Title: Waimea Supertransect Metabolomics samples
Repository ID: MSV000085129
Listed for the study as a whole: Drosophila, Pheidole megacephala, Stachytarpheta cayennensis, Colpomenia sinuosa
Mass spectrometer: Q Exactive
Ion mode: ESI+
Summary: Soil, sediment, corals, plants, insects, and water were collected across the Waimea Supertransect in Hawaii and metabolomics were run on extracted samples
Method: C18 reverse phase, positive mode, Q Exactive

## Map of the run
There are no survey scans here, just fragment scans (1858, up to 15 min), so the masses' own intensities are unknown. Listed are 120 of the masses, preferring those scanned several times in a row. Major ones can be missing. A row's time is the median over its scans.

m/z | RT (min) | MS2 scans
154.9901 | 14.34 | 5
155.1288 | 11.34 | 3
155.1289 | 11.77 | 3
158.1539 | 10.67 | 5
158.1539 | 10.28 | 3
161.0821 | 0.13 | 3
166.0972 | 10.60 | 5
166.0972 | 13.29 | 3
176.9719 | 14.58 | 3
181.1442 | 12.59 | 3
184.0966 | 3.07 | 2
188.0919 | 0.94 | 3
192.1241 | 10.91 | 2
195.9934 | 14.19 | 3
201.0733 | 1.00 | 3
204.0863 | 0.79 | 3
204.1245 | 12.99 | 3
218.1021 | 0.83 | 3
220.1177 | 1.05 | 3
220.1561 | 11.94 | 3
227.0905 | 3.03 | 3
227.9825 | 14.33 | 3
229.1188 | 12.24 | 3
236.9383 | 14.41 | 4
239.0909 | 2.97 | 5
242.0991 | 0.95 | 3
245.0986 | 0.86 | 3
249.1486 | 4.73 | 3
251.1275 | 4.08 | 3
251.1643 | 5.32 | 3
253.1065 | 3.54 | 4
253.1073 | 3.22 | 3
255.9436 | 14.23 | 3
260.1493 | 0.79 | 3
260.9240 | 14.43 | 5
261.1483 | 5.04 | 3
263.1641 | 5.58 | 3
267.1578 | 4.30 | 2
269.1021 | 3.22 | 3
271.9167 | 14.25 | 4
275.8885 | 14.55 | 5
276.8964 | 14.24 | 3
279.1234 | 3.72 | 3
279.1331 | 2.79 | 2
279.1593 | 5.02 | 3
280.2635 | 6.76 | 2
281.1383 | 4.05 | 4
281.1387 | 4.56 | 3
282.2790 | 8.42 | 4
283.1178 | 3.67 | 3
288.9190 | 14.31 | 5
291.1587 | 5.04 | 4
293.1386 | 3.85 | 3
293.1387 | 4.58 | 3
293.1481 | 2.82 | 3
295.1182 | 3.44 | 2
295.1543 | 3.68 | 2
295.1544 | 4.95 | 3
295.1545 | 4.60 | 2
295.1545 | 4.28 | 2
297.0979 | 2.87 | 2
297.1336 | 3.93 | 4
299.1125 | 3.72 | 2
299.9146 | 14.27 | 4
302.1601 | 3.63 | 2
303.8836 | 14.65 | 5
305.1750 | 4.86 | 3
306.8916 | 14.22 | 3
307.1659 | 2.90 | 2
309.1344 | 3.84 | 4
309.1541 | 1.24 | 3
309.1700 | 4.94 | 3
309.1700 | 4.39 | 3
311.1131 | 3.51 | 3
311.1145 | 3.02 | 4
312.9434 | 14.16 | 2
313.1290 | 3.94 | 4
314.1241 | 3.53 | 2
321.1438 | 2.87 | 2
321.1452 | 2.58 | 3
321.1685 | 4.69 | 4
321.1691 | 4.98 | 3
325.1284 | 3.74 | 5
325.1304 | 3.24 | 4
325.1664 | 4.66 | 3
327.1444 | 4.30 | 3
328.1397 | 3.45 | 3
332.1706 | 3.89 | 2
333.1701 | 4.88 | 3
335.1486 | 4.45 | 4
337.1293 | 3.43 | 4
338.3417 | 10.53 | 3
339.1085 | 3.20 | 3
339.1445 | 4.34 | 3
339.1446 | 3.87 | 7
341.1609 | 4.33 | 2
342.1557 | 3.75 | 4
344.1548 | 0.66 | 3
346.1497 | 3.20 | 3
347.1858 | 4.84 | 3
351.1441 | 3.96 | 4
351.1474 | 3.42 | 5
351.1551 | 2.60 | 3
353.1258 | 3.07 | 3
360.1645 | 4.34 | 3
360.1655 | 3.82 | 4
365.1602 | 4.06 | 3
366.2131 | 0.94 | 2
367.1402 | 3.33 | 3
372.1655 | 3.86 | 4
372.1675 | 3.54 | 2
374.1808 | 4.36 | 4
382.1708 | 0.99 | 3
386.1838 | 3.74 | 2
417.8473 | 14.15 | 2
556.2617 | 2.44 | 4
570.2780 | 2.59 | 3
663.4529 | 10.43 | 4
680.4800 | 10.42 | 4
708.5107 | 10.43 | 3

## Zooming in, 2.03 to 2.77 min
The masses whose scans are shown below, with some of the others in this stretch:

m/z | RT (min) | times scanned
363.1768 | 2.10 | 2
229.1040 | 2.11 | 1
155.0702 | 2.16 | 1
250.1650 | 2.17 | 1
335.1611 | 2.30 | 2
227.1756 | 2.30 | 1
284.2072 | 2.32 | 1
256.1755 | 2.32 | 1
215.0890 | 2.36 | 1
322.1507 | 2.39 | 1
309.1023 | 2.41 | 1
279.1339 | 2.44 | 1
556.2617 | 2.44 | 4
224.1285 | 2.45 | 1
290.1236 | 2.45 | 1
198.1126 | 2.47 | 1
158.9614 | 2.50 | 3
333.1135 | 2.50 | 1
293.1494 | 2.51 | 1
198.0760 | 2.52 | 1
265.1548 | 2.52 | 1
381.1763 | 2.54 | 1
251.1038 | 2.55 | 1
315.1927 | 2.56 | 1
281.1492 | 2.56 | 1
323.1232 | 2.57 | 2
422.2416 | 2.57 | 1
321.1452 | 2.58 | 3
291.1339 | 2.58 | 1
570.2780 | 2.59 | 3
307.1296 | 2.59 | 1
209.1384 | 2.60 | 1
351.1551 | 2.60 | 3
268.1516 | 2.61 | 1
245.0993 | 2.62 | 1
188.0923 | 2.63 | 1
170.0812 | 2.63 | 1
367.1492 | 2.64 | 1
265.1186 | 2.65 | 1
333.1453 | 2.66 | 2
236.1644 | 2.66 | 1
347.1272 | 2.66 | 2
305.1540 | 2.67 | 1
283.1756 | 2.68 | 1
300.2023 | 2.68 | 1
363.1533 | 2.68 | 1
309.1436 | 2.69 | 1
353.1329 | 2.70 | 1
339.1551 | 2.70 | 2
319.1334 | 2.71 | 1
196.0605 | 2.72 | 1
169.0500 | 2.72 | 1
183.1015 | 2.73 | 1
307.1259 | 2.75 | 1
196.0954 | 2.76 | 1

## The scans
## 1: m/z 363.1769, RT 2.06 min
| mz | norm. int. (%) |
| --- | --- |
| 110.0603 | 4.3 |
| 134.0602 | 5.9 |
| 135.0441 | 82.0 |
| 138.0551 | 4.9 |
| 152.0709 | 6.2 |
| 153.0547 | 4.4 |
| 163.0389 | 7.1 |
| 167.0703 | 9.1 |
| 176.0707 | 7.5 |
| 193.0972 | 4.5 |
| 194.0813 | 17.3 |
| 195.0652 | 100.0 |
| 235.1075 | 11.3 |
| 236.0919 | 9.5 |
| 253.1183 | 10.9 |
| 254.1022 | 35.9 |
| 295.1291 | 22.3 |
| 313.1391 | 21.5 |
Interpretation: Ion C15H27N2O8+, likely [M+H]+ of C15H26N2O8; structure open. Estimated probability 0.95. Class: Organooxygen compounds.
Possible structures for C15H26N2O8 [M+H]+ (probability):
- COC(=O)C1(OC)CC(O)C(NC(C)=O)C(C(NC(C)=O)C(C)O)O1 (in silico) (0.14)
- not listed (0.86)
Peaks:
- 110.0603 C6H8NO+
- 134.0602 C8H8NO+
- 135.0441 C8H7O2+
- 138.0551 C7H8NO2+
- 152.0709 C8H10NO2+
- 153.0547 C8H9O3+
- 163.0389 C9H7O3+
- 167.0703 C9H11O3+ (C6H16N2O5 lost)
- 176.0707 C10H10NO2+
- 193.0972 C10H13N2O2+
- 194.0813 C10H12NO3+
- 195.0652 C10H11O4+
- 235.1075 C12H15N2O3+
- 236.0919 C12H14NO4+
- 253.1183 C12H17N2O4+
- 254.1022 C12H16NO5+
- 295.1291 C14H19N2O5+
- 313.1391 C14H21N2O6+

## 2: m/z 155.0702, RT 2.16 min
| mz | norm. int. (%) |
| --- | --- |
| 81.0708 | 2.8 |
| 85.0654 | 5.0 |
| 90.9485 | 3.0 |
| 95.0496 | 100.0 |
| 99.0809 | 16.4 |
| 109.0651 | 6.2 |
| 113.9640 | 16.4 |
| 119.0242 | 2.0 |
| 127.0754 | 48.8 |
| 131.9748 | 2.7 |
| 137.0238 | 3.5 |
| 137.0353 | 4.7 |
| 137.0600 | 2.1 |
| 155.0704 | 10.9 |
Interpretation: Ion formula C8H11O3+; adduct and structure open. Estimated probability 0.99.
Peaks:
- 85.0654 C5H9O+ (C3H2O2 lost)
- 95.0496 C6H7O+ (C2H4O2 lost)
- 99.0809 C6H11O+ (C2O2 lost)
- 109.0651 C7H9O+ (CH2O2 lost)
- 127.0754 C7H11O2+ (CO lost)
- 155.0704 C8H11O3+ (precursor)

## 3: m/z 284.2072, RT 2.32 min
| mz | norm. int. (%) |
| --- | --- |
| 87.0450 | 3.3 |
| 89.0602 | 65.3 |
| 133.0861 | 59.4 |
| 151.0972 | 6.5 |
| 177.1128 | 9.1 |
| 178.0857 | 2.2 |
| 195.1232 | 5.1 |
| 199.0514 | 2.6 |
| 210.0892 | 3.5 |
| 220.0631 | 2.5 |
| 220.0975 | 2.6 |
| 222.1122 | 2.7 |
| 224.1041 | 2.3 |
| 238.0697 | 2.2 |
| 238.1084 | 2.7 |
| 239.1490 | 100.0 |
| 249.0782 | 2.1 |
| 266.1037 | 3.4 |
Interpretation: [M+NH4]+ of C12H26O6; best candidate, uncertain: 3,6,9,12,15-Pentaoxaheptadecan-1-ol, CCOCCOCCOCCOCCOCCO. Estimated probability 0.54. Class: Organooxygen compounds.
Possible structures for C12H26O6 [M+NH4]+ (probability):
- 3,6,9,12,15-Pentaoxaheptadecan-1-ol, CCOCCOCCOCCOCCOCCO (0.54)
- not listed (0.46)
Peaks:
- 89.0602 C4H9O2+
- 133.0861 C6H13O3+
- 151.0972 C6H15O4+ (C6H15NO2 lost)
- 195.1232 C8H19O5+ (C4H11NO lost)
- 239.1490 C10H23O6+ (C2H7N lost)

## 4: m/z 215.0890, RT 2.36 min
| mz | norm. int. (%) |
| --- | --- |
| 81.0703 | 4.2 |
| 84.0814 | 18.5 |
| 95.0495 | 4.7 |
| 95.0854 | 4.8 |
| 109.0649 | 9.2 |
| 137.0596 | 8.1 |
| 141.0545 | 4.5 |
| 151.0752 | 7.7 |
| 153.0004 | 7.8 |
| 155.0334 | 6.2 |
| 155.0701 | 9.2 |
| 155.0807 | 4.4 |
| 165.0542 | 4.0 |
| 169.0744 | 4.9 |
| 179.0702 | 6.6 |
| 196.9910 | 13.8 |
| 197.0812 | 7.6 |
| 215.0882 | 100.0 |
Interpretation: By mass alone: 84.0814 C5H10N+. No formula scored well. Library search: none.

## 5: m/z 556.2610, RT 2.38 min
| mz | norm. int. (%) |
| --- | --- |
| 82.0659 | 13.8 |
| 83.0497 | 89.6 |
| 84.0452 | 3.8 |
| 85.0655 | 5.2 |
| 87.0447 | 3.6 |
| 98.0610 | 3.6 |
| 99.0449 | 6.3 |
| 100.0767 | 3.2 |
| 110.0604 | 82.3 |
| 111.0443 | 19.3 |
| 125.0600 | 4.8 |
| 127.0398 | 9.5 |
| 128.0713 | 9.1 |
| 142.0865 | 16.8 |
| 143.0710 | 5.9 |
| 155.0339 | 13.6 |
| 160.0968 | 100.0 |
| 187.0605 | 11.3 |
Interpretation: By mass alone: 143.0710 C7H11O3+, 128.0713 C6H10NO2+, 127.0398 C6H7O3+, 99.0449 C5H7O2+, 85.0655 C5H9O+, 83.0497 C5H7O+, 82.0659 C5H8N+. Tentative formulas, best first: C23H42NO14+, score 0.46. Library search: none.

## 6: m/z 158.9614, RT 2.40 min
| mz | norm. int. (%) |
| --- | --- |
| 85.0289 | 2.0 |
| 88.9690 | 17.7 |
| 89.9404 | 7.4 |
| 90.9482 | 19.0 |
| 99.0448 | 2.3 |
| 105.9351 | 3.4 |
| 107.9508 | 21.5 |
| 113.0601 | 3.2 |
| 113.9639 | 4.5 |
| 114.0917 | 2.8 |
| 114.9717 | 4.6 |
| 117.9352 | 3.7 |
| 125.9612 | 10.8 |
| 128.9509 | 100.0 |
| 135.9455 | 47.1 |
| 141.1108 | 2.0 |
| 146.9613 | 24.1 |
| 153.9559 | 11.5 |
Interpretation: Likely salt cluster ion. Estimated probability 0.80.

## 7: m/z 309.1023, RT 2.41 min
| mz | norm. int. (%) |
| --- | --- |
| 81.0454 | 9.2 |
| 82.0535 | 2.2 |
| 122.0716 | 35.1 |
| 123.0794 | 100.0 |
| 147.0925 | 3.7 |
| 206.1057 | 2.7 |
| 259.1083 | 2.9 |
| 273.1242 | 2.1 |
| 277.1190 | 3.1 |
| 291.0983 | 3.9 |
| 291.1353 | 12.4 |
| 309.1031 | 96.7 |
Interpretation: Best ion formula, uncertain: C13H17N4O3S+. Estimated probability 0.66.
Possible structures (probability):
- cycotiamine, CC(=C1CCOC(=O)S1)N(C=O)Cc1cnc(C)nc1N as [M+H]+ (0.30)
- Cc1ncc(C[n+]2csc(CCOC(=O)O)c2C)c(N)n1 as [M]+ (in silico) (0.06)
- not listed (0.64)
Peaks:
- 81.0454 C4H5N2+
- 122.0716 C6H8N3+ (C7H9NO3S lost)
- 123.0794 C6H9N3+•
- 309.1031 C13H17N4O3S+ (precursor)

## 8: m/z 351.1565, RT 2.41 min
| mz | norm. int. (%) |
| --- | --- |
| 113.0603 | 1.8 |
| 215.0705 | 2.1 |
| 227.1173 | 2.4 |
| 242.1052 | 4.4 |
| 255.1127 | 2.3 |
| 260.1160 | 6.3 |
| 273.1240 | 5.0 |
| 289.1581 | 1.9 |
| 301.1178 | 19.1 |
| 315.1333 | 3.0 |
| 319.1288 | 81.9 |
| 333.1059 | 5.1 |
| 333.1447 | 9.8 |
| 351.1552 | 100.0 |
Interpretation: Ion C17H23N2O6+, likely [M+H]+ of C17H22N2O6; structure open. Estimated probability 0.87.
Peaks:
- 273.1240 C15H17N2O3+ (C2H6O3 lost)
- 301.1178 C16H17N2O4+
- 319.1288 C16H19N2O5+ (CH4O lost)
- 333.1447 C17H21N2O5+ (H2O lost)
- 351.1552 C17H23N2O6+ (precursor)

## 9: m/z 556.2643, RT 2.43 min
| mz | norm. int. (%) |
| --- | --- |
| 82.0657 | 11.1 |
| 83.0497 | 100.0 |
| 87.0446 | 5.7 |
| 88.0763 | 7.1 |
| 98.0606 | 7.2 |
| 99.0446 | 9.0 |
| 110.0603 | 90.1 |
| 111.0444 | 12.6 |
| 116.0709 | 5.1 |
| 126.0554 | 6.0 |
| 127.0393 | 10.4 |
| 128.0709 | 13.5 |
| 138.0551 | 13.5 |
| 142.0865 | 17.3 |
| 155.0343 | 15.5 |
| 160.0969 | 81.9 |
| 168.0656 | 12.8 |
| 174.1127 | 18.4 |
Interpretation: By mass alone: 116.0709 C5H10NO2+, 99.0446 C5H7O2+, 98.0606 C5H8NO+, 88.0763 C4H10NO+, 87.0446 C4H7O2+, 83.0497 C5H7O+, 82.0657 C5H8N+. Tentative formulas, best first: C27H43NO9P+, score 0.08. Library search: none.

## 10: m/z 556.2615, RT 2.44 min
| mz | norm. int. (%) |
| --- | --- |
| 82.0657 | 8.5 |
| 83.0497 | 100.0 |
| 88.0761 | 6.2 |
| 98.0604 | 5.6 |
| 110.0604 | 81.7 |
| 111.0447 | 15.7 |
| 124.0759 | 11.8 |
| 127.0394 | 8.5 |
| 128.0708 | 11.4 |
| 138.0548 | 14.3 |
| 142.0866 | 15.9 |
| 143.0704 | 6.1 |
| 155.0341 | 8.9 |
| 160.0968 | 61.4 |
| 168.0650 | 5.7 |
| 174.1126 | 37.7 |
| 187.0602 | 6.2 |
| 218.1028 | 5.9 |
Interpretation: Ion C23H42NO14+, likely [M+H]+ of C23H41NO14; structure open. This scan alone may not settle the call. Estimated probability 0.76.
Peaks:
- 82.0657 C5H8N+
- 83.0497 C5H7O+
- 88.0761 C4H10NO+
- 98.0604 C5H8NO+
- 110.0604 C6H8NO+
- 111.0447 C6H7O2+
- 124.0759 C7H10NO+
- 127.0394 C6H7O3+
- 128.0708 C6H10NO2+
- 138.0548 C7H8NO2+
- 142.0866 C7H12NO2+
- 143.0704 C7H11O3+
- 155.0341 C7H7O4+
- 160.0968 C7H14NO3+
- 174.1126 C8H16NO3+
- 187.0602 C8H11O5+
- 218.1028 C9H16NO5+

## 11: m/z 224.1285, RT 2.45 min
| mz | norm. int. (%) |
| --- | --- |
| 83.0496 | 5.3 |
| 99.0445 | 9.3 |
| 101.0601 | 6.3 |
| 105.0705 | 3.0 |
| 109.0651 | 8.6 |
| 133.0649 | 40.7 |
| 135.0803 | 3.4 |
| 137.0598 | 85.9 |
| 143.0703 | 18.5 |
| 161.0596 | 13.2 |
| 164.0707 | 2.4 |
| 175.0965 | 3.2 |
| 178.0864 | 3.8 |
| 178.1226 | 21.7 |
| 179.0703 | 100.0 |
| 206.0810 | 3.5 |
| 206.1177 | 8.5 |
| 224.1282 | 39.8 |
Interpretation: Level 3: related to the [M+H]+ ion of 2-amino-3-(4-methoxyphenyl)propanoic acid, COc1ccc(CC(N)C(=O)O)cc1, with +C2H4 (+28.0313 Da). Formula C12H17NO3, [M+H]+. Treat the relationship as a lead only.
Peaks:
- 105.0705 C8H9+ (C4H9NO3 lost)
- 109.0651 C7H9O+ (C5H9NO2 lost)
- 133.0649 C9H9O+ (C3H9NO2 lost)
- 135.0803 C9H11O+ (C3H7NO2 lost)
- 137.0598 C8H9O2+ (C4H9NO lost)
- 161.0596 C10H9O2+
- 178.1226 C11H16NO+ (CH2O2 lost)
- 179.0703 C10H11O3+ (C2H7N lost)
- 224.1282 C12H18NO3+ (precursor)

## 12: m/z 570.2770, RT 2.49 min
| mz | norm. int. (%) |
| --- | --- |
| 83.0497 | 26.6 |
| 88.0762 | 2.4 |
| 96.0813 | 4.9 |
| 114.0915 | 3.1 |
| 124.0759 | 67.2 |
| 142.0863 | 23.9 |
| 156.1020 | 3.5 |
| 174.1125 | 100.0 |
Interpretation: By mass alone: 83.0497 C5H7O+. Tentative formulas, best first: C24H44NO14+, score 0.32. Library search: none.

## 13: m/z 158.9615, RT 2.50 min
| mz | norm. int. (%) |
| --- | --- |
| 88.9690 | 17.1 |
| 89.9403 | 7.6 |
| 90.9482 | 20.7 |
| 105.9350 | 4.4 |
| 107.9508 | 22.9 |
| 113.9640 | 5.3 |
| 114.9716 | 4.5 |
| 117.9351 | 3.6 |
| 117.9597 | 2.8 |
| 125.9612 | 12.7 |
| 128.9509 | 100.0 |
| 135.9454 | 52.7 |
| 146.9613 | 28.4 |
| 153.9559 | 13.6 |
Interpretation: Likely salt cluster ion. Estimated probability 0.80.

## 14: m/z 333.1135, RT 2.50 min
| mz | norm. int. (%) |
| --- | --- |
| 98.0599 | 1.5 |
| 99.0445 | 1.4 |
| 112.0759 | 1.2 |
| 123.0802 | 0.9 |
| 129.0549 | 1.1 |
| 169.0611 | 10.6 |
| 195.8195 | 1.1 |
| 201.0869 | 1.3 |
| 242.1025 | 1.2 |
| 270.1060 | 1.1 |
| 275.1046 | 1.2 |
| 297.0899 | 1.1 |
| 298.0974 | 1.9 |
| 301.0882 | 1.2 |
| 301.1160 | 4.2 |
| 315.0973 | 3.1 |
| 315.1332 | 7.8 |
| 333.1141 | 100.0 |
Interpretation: Neutral losses: CH4O to 301.0882. By mass alone: 169.0611 C7H9N2O3+. No formula scored well. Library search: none.

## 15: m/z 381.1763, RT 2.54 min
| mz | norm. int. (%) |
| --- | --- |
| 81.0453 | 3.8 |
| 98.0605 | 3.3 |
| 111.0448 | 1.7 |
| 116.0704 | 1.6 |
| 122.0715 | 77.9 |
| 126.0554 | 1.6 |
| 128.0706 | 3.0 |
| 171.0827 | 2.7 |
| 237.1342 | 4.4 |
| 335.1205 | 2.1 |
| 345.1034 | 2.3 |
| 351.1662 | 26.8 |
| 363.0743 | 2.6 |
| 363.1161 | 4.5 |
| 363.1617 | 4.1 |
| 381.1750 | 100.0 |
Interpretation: Best ion formula, uncertain: C16H29O10+. This ion alone may not settle the call.

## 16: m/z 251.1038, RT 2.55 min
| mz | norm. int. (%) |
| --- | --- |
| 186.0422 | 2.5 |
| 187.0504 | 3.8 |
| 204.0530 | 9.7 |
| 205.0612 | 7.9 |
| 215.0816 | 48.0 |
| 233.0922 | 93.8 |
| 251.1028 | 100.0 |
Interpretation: Ion C12H15N2O4+, likely [M+H]+ of C12H14N2O4; structure open. Estimated probability 0.77.
Peaks:
- 187.0504 C10H7N2O2+
- 204.0530 C10H8N2O3+•
- 205.0612 C10H9N2O3+ (C2H6O lost)
- 215.0816 C12H11N2O2+ (2 H2O lost)
- 233.0922 C12H13N2O3+ (H2O lost)
- 251.1028 C12H15N2O4+ (precursor)

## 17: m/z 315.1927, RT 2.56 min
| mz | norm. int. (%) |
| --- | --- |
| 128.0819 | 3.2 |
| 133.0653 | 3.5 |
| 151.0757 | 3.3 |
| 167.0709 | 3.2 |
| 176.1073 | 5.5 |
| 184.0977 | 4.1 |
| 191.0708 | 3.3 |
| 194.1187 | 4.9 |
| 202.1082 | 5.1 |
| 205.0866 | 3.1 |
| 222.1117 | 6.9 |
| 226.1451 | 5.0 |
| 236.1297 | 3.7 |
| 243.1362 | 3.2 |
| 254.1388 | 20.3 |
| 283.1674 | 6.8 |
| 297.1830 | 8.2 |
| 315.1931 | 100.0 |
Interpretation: Neutral losses: H2O to 297.1830, CH4O to 283.1674. By mass alone: 128.0819 C5H10N3O+. No formula scored well. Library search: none.

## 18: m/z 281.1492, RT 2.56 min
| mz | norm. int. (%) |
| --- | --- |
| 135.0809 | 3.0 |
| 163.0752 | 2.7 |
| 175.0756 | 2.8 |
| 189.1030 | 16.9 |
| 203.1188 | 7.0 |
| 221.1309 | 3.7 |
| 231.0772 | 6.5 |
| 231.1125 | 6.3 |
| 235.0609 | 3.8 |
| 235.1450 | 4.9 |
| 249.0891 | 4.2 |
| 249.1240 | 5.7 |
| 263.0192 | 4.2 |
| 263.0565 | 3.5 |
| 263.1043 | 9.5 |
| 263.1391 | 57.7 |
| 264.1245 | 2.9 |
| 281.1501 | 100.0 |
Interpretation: Ion formula C14H21N2O4+; adduct and structure open. This scan alone may not settle the call. Estimated probability 0.97.
Peaks:
- 135.0809 C9H11O+ (C5H10N2O3 lost)
- 163.0752 C10H11O2+ (C4H10N2O2 lost)
- 175.0756 C11H11O2+ (C3H10N2O2 lost)
- 189.1030 C11H13N2O+ (C3H8O3 lost)
- 203.1188 C12H15N2O+ (C2H6O3 lost)
- 231.1125 C13H15N2O2+
- 235.1450 C13H19N2O2+ (CH2O2 lost)
- 249.1240 C13H17N2O3+ (CH4O lost)
- 263.1391 C14H19N2O3+ (H2O lost)
- 264.1245 C14H18NO4+ (NH3 lost)
- 281.1501 C14H21N2O4+ (precursor)

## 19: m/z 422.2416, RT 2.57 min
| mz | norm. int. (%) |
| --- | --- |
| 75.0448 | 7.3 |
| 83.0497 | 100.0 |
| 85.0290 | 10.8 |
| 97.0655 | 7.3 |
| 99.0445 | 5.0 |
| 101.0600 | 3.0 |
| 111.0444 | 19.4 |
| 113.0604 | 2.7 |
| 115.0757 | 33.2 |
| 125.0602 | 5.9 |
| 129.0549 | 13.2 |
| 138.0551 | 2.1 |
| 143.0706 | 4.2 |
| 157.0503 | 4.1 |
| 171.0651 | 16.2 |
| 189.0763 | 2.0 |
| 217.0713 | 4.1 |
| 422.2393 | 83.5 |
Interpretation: By mass alone: 97.0655 C6H9O+, 85.0290 C4H5O2+, 83.0497 C5H7O+, 75.0448 C3H7O2+. No formula scored well. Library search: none.

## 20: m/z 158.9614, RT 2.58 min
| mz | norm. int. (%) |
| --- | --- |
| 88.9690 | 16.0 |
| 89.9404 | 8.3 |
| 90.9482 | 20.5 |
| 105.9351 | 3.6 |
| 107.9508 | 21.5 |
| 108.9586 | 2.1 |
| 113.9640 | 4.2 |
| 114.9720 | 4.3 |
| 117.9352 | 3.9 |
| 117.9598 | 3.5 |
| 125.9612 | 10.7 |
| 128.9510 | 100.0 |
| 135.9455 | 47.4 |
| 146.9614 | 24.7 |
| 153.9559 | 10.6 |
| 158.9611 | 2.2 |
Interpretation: Likely salt cluster ion. Estimated probability 0.80.

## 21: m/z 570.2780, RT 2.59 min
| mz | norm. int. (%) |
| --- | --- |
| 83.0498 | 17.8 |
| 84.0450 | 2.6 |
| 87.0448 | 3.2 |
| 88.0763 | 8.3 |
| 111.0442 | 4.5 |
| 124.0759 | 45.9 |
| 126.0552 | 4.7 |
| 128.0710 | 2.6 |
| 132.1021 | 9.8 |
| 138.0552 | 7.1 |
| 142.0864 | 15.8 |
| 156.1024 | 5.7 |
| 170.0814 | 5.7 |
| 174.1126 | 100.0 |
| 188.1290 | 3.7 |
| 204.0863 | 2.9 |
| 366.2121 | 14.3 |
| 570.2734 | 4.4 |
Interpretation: By mass alone: 88.0763 C4H10NO+, 83.0498 C5H7O+. Tentative formulas, best first: C24H44NO14+, score 0.12. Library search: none.

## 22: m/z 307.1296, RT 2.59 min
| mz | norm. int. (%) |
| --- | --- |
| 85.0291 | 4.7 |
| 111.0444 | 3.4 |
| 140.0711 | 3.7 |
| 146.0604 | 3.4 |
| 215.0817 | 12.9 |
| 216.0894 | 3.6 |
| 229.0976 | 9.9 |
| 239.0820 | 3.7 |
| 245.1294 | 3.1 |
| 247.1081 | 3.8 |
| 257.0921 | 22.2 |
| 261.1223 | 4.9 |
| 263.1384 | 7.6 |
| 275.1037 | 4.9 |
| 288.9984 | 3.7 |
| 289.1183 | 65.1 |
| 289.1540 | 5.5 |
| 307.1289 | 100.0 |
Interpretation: Ion C15H19N2O5+, likely [M+H]+ of C15H18N2O5; structure open. Estimated probability 0.82.
Peaks:
- 85.0291 C4H5O2+
- 111.0444 C6H7O2+ (C9H12N2O3 lost)
- 140.0711 C7H10NO2+ (C8H9NO3 lost)
- 146.0604 C9H8NO+ (C6H11NO4 lost)
- 215.0817 C12H11N2O2+ (C3H8O3 lost)
- 229.0976 C13H13N2O2+ (C2H6O3 lost)
- 239.0820 C14H11N2O2+
- 245.1294 C14H17N2O2+ (CH2O3 lost)
- 247.1081 C13H15N2O3+ (C2H4O2 lost)
- 257.0921 C14H13N2O3+
- 263.1384 C14H19N2O3+ (CO2 lost)
- 275.1037 C14H15N2O4+ (CH4O lost)
- 289.1183 C15H17N2O4+ (H2O lost)
- 307.1289 C15H19N2O5+ (precursor)

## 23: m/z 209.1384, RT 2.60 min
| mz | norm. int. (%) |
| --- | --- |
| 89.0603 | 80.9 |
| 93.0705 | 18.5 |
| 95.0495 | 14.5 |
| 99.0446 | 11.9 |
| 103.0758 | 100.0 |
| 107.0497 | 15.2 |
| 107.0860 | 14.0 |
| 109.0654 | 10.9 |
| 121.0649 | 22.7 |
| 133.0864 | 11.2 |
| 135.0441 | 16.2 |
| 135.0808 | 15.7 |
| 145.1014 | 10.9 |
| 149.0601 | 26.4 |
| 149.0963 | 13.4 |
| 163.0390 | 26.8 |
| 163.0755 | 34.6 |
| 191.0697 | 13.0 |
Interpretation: [M+H]+ of C9H20O5; a weak lead is COCCOCCOCCOCCO or something close to it. Estimated probability 0.52.
Possible structures for C9H20O5 [M+H]+ (probability):
- COCCOCCOCCOCCO (0.42)
- not listed (0.58)
Peaks:
- 89.0603 C4H9O2+ (C5H12O3 lost)
- 93.0705 C7H9+
- 95.0495 C6H7O+
- 99.0446 C5H7O2+
- 103.0758 C5H11O2+ (C4H10O3 lost)
- 107.0497 C7H7O+
- 107.0860 C8H11+
- 109.0654 C7H9O+
- 121.0649 C8H9O+
- 133.0864 C6H13O3+ (C3H8O2 lost)

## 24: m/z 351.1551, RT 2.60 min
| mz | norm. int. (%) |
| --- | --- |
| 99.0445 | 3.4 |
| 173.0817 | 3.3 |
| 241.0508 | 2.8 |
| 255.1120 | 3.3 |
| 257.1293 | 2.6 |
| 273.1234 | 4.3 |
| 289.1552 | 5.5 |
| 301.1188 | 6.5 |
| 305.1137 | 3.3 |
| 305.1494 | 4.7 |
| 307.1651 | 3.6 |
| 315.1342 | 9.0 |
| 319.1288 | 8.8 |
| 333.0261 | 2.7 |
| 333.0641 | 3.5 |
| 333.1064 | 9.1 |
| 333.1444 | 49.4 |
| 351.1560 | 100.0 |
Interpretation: Best ion formula, uncertain: C17H23N2O6+. This scan alone may not settle the call. Estimated probability 0.83.
Peaks:
- 99.0445 C5H7O2+
- 173.0817 C8H13O4+ (C9H10N2O2 lost)
- 241.0508 C14H9O4+
- 257.1293 C15H17N2O2+ (C2H6O4 lost)
- 273.1234 C15H17N2O3+ (C2H6O3 lost)
- 289.1552 C16H21N2O3+ (CH2O3 lost)
- 301.1188 C16H17N2O4+
- 305.1137 C15H17N2O5+ (C2H6O lost)
- 305.1494 C16H21N2O4+ (CH2O2 lost)
- 307.1651 C16H23N2O4+ (CO2 lost)
- 315.1342 C17H19N2O4+ (2 H2O lost)
- 319.1288 C16H19N2O5+ (CH4O lost)
- 333.1444 C17H21N2O5+ (H2O lost)
- 351.1560 C17H23N2O6+ (precursor)

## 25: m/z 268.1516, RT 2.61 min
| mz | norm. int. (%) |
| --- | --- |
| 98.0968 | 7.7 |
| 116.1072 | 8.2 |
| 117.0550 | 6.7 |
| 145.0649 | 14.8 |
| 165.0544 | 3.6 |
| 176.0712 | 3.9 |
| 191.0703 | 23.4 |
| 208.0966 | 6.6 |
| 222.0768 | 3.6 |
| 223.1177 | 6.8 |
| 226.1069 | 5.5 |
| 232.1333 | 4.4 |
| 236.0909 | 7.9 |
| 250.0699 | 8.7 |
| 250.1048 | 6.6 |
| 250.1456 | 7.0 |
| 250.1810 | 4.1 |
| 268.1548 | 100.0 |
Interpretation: By mass alone: 117.0550 C5H9O3+, 98.0968 C6H12N+. No formula scored well. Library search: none.

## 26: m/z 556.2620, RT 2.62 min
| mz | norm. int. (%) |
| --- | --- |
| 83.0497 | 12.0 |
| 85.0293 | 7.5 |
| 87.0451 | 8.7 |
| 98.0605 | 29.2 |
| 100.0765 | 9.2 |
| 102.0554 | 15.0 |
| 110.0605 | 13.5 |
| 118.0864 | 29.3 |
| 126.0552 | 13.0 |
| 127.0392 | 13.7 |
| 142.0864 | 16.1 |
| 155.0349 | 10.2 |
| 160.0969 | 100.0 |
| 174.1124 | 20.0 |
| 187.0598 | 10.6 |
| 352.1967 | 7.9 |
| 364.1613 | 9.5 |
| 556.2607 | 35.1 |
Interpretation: Ion C23H42NO14+, likely [M+H]+ of C23H41NO14; structure open. Estimated probability 0.90. Class: Organooxygen compounds.
Peaks:
- 83.0497 C5H7O+
- 85.0293 C4H5O2+
- 87.0451 C4H7O2+
- 98.0605 C5H8NO+
- 100.0765 C5H10NO+
- 102.0554 C4H8NO2+
- 110.0605 C6H8NO+
- 118.0864 C5H12NO2+
- 126.0552 C6H8NO2+
- 127.0392 C6H7O3+
- 142.0864 C7H12NO2+
- 155.0349 C7H7O4+
- 160.0969 C7H14NO3+
- 174.1124 C8H16NO3+
- 187.0598 C8H11O5+
- 352.1967 C15H30NO8+
- 364.1613 C15H26NO9+ (C8H16O5 lost)
- 556.2607 C23H42NO14+ (precursor)

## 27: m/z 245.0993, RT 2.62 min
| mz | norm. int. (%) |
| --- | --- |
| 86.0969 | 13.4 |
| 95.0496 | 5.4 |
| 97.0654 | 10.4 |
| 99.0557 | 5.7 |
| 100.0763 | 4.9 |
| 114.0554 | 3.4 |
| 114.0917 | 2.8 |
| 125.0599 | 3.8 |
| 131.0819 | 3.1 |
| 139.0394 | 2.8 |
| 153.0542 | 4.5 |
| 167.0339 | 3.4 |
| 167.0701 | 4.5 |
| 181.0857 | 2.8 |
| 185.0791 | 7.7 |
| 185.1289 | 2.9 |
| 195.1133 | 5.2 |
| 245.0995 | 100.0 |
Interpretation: Neutral losses: C2H4O2 to 185.0791. By mass alone: 95.0496 C6H7O+. No formula scored well. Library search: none.

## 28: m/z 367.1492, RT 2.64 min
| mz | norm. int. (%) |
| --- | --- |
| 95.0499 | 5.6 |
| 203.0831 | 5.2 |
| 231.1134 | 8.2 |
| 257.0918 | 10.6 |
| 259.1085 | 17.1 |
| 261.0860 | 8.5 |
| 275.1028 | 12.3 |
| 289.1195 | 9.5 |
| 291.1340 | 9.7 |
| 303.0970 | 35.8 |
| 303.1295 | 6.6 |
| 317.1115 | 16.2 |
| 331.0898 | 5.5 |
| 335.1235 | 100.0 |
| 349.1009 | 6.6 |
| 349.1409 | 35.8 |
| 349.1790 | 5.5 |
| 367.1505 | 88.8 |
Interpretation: Ion C17H23N2O7+, likely [M+H]+ of C17H22N2O7; structure open. Estimated probability 0.93.
Peaks:
- 95.0499 C6H7O+
- 203.0831 C11H11N2O2+ (C6H12O5 lost)
- 231.1134 C13H15N2O2+ (C4H8O5 lost)
- 257.0918 C14H13N2O3+
- 259.1085 C14H15N2O3+ (C3H8O4 lost)
- 275.1028 C14H15N2O4+ (C3H8O3 lost)
- 289.1195 C15H17N2O4+ (C2H6O3 lost)
- 291.1340 C15H19N2O4+ (C2H4O3 lost)
- 303.0970 C15H15N2O5+
- 335.1235 C16H19N2O6+ (CH4O lost)
- 349.1409 C17H21N2O6+ (H2O lost)
- 367.1505 C17H23N2O7+ (precursor)

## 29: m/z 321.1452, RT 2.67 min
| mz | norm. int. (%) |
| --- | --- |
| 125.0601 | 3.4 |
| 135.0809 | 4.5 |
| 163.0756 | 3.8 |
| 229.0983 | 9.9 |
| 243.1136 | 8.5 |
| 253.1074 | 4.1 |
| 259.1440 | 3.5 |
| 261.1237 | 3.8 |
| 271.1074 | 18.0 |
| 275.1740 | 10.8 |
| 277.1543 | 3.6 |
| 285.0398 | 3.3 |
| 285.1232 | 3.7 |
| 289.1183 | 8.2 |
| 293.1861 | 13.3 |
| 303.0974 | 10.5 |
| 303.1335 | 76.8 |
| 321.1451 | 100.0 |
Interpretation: Best ion formula, uncertain: C16H21N2O5+. Estimated probability 0.84.
Possible structures for C16H20N2O5 [M+H]+ (probability):
- COCCNC(=O)c1onc(-c2ccc(OC)cc2)c1C(C)O (0.18)
- not listed (0.82)
Peaks:
- 125.0601 C7H9O2+ (C9H12N2O3 lost)
- 135.0809 C9H11O+ (C7H10N2O4 lost)
- 163.0756 C10H11O2+ (C6H10N2O3 lost)
- 229.0983 C13H13N2O2+ (C3H8O3 lost)
- 243.1136 C14H15N2O2+ (C2H6O3 lost)
- 253.1074 C13H17O5+ (C3H4N2 lost)
- 259.1440 C15H19N2O2+ (CH2O3 lost)
- 261.1237 C14H17N2O3+ (C2H4O2 lost)
- 271.1074 C15H15N2O3+
- 277.1543 C15H21N2O3+ (CO2 lost)
- 285.1232 C16H17N2O3+ (2 H2O lost)
- 289.1183 C15H17N2O4+ (CH4O lost)
- 303.1335 C16H19N2O4+ (H2O lost)
- 321.1451 C16H21N2O5+ (precursor)

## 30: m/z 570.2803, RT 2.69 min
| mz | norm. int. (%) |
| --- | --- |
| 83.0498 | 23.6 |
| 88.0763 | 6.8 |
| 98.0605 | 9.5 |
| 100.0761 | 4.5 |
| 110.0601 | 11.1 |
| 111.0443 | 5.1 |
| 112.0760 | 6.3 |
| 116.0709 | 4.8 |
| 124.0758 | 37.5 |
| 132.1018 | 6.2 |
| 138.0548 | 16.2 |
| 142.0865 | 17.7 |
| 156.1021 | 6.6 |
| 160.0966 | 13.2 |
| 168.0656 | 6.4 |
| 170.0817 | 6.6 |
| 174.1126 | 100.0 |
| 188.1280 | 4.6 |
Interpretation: By mass alone: 88.0763 C4H10NO+, 83.0498 C5H7O+. Tentative formulas, best first: C28H45NO9P+, score 0.09. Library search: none.

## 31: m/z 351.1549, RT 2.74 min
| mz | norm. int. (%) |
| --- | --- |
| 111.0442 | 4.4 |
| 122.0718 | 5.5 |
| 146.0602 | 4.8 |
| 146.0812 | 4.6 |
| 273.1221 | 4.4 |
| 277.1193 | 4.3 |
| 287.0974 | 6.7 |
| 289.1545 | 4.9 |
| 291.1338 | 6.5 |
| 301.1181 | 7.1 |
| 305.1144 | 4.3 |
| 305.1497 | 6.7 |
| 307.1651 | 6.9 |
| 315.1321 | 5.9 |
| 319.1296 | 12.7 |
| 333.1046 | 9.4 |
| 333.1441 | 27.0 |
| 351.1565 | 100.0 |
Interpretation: Ion C17H23N2O6+, likely [M+H]+ of C17H22N2O6; structure open. Estimated probability 0.72.
Peaks:
- 111.0442 C6H7O2+
- 146.0602 C9H8NO+
- 146.0812 C6H12NO3+
- 273.1221 C12H19NO6+•
- 277.1193 C14H17N2O4+ (C3H6O2 lost)
- 289.1545 C16H21N2O3+ (CH2O3 lost)
- 291.1338 C15H19N2O4+ (C2H4O2 lost)
- 301.1181 C16H17N2O4+
- 305.1144 C15H17N2O5+ (C2H6O lost)
- 305.1497 C16H21N2O4+ (CH2O2 lost)
- 307.1651 C16H23N2O4+ (CO2 lost)
- 319.1296 C16H19N2O5+ (CH4O lost)
- 333.1441 C17H21N2O5+ (H2O lost)
- 351.1565 C17H23N2O6+ (precursor)

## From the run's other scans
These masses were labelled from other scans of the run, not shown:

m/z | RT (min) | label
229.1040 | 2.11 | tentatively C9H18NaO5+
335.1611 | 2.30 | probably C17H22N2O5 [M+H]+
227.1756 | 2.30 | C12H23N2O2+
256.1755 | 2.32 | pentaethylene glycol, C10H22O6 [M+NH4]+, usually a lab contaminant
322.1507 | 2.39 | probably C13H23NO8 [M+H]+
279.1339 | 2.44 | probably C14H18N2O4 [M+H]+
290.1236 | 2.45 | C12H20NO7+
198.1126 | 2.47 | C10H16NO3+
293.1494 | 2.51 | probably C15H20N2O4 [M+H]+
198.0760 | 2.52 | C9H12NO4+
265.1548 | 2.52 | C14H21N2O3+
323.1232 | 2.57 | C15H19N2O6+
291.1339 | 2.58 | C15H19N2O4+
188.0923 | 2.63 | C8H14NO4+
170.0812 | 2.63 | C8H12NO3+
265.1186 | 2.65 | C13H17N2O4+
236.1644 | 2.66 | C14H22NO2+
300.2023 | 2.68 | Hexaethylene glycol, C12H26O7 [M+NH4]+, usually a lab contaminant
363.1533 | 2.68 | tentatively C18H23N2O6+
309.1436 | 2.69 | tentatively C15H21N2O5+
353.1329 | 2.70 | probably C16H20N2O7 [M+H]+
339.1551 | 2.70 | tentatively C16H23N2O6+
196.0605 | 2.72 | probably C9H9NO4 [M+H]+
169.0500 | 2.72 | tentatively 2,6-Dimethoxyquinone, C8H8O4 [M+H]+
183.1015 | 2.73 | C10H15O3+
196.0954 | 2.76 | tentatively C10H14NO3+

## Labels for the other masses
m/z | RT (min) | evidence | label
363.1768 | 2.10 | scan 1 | probably C15H26N2O8 [M+H]+
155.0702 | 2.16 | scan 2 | C8H11O3+
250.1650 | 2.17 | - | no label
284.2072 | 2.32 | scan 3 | tentatively 3,6,9,12,15-Pentaoxaheptadecan-1-ol, C12H26O6 [M+NH4]+, usually a lab contaminant
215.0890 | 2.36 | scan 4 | no label
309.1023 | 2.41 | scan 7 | tentatively C13H17N4O3S+
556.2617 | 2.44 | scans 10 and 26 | probably C23H41NO14 [M+H]+
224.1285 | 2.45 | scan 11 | probably C12H17NO3 [M+H]+
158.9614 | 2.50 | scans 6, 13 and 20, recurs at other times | probably a salt cluster ion (perhaps background, or a peak's tail)
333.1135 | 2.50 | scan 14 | no label
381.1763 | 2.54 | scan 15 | tentatively C16H29O10+
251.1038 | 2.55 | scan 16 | probably C12H14N2O4 [M+H]+
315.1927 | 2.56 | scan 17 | no label
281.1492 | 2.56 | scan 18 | probably C14H21N2O4+
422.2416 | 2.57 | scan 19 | no label
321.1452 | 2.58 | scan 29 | tentatively C16H21N2O5+
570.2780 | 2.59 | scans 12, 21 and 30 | no label
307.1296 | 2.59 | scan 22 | probably C15H18N2O5 [M+H]+
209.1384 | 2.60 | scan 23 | tentatively COCCOCCOCCOCCO or an isomer, C9H20O5 [M+H]+, usually a lab contaminant
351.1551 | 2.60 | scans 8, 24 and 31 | probably C17H22N2O6 [M+H]+
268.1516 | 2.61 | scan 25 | no label
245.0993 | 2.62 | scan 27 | no label
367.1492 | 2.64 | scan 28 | probably C17H22N2O7 [M+H]+
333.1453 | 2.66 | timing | probably [M+H-H2O]+ of the molecule that gives 351.1551 (C17H22N2O6)
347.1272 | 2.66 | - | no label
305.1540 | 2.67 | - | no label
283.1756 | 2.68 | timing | probably [M+H]+ of the molecule that gives 300.2023 (Hexaethylene glycol), usually a lab contaminant
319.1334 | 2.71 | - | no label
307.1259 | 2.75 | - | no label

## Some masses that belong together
- At 2.60 min, 2 masses probably come from one molecule, C17H22N2O6: 351.1551 [M+H]+ and 333.1453 [M+H-H2O]+.
- At 2.68 min, 2 masses probably come from one molecule, Hexaethylene glycol (C12H26O7), usually a lab contaminant: 300.2023 [M+NH4]+ and 283.1756 [M+H]+.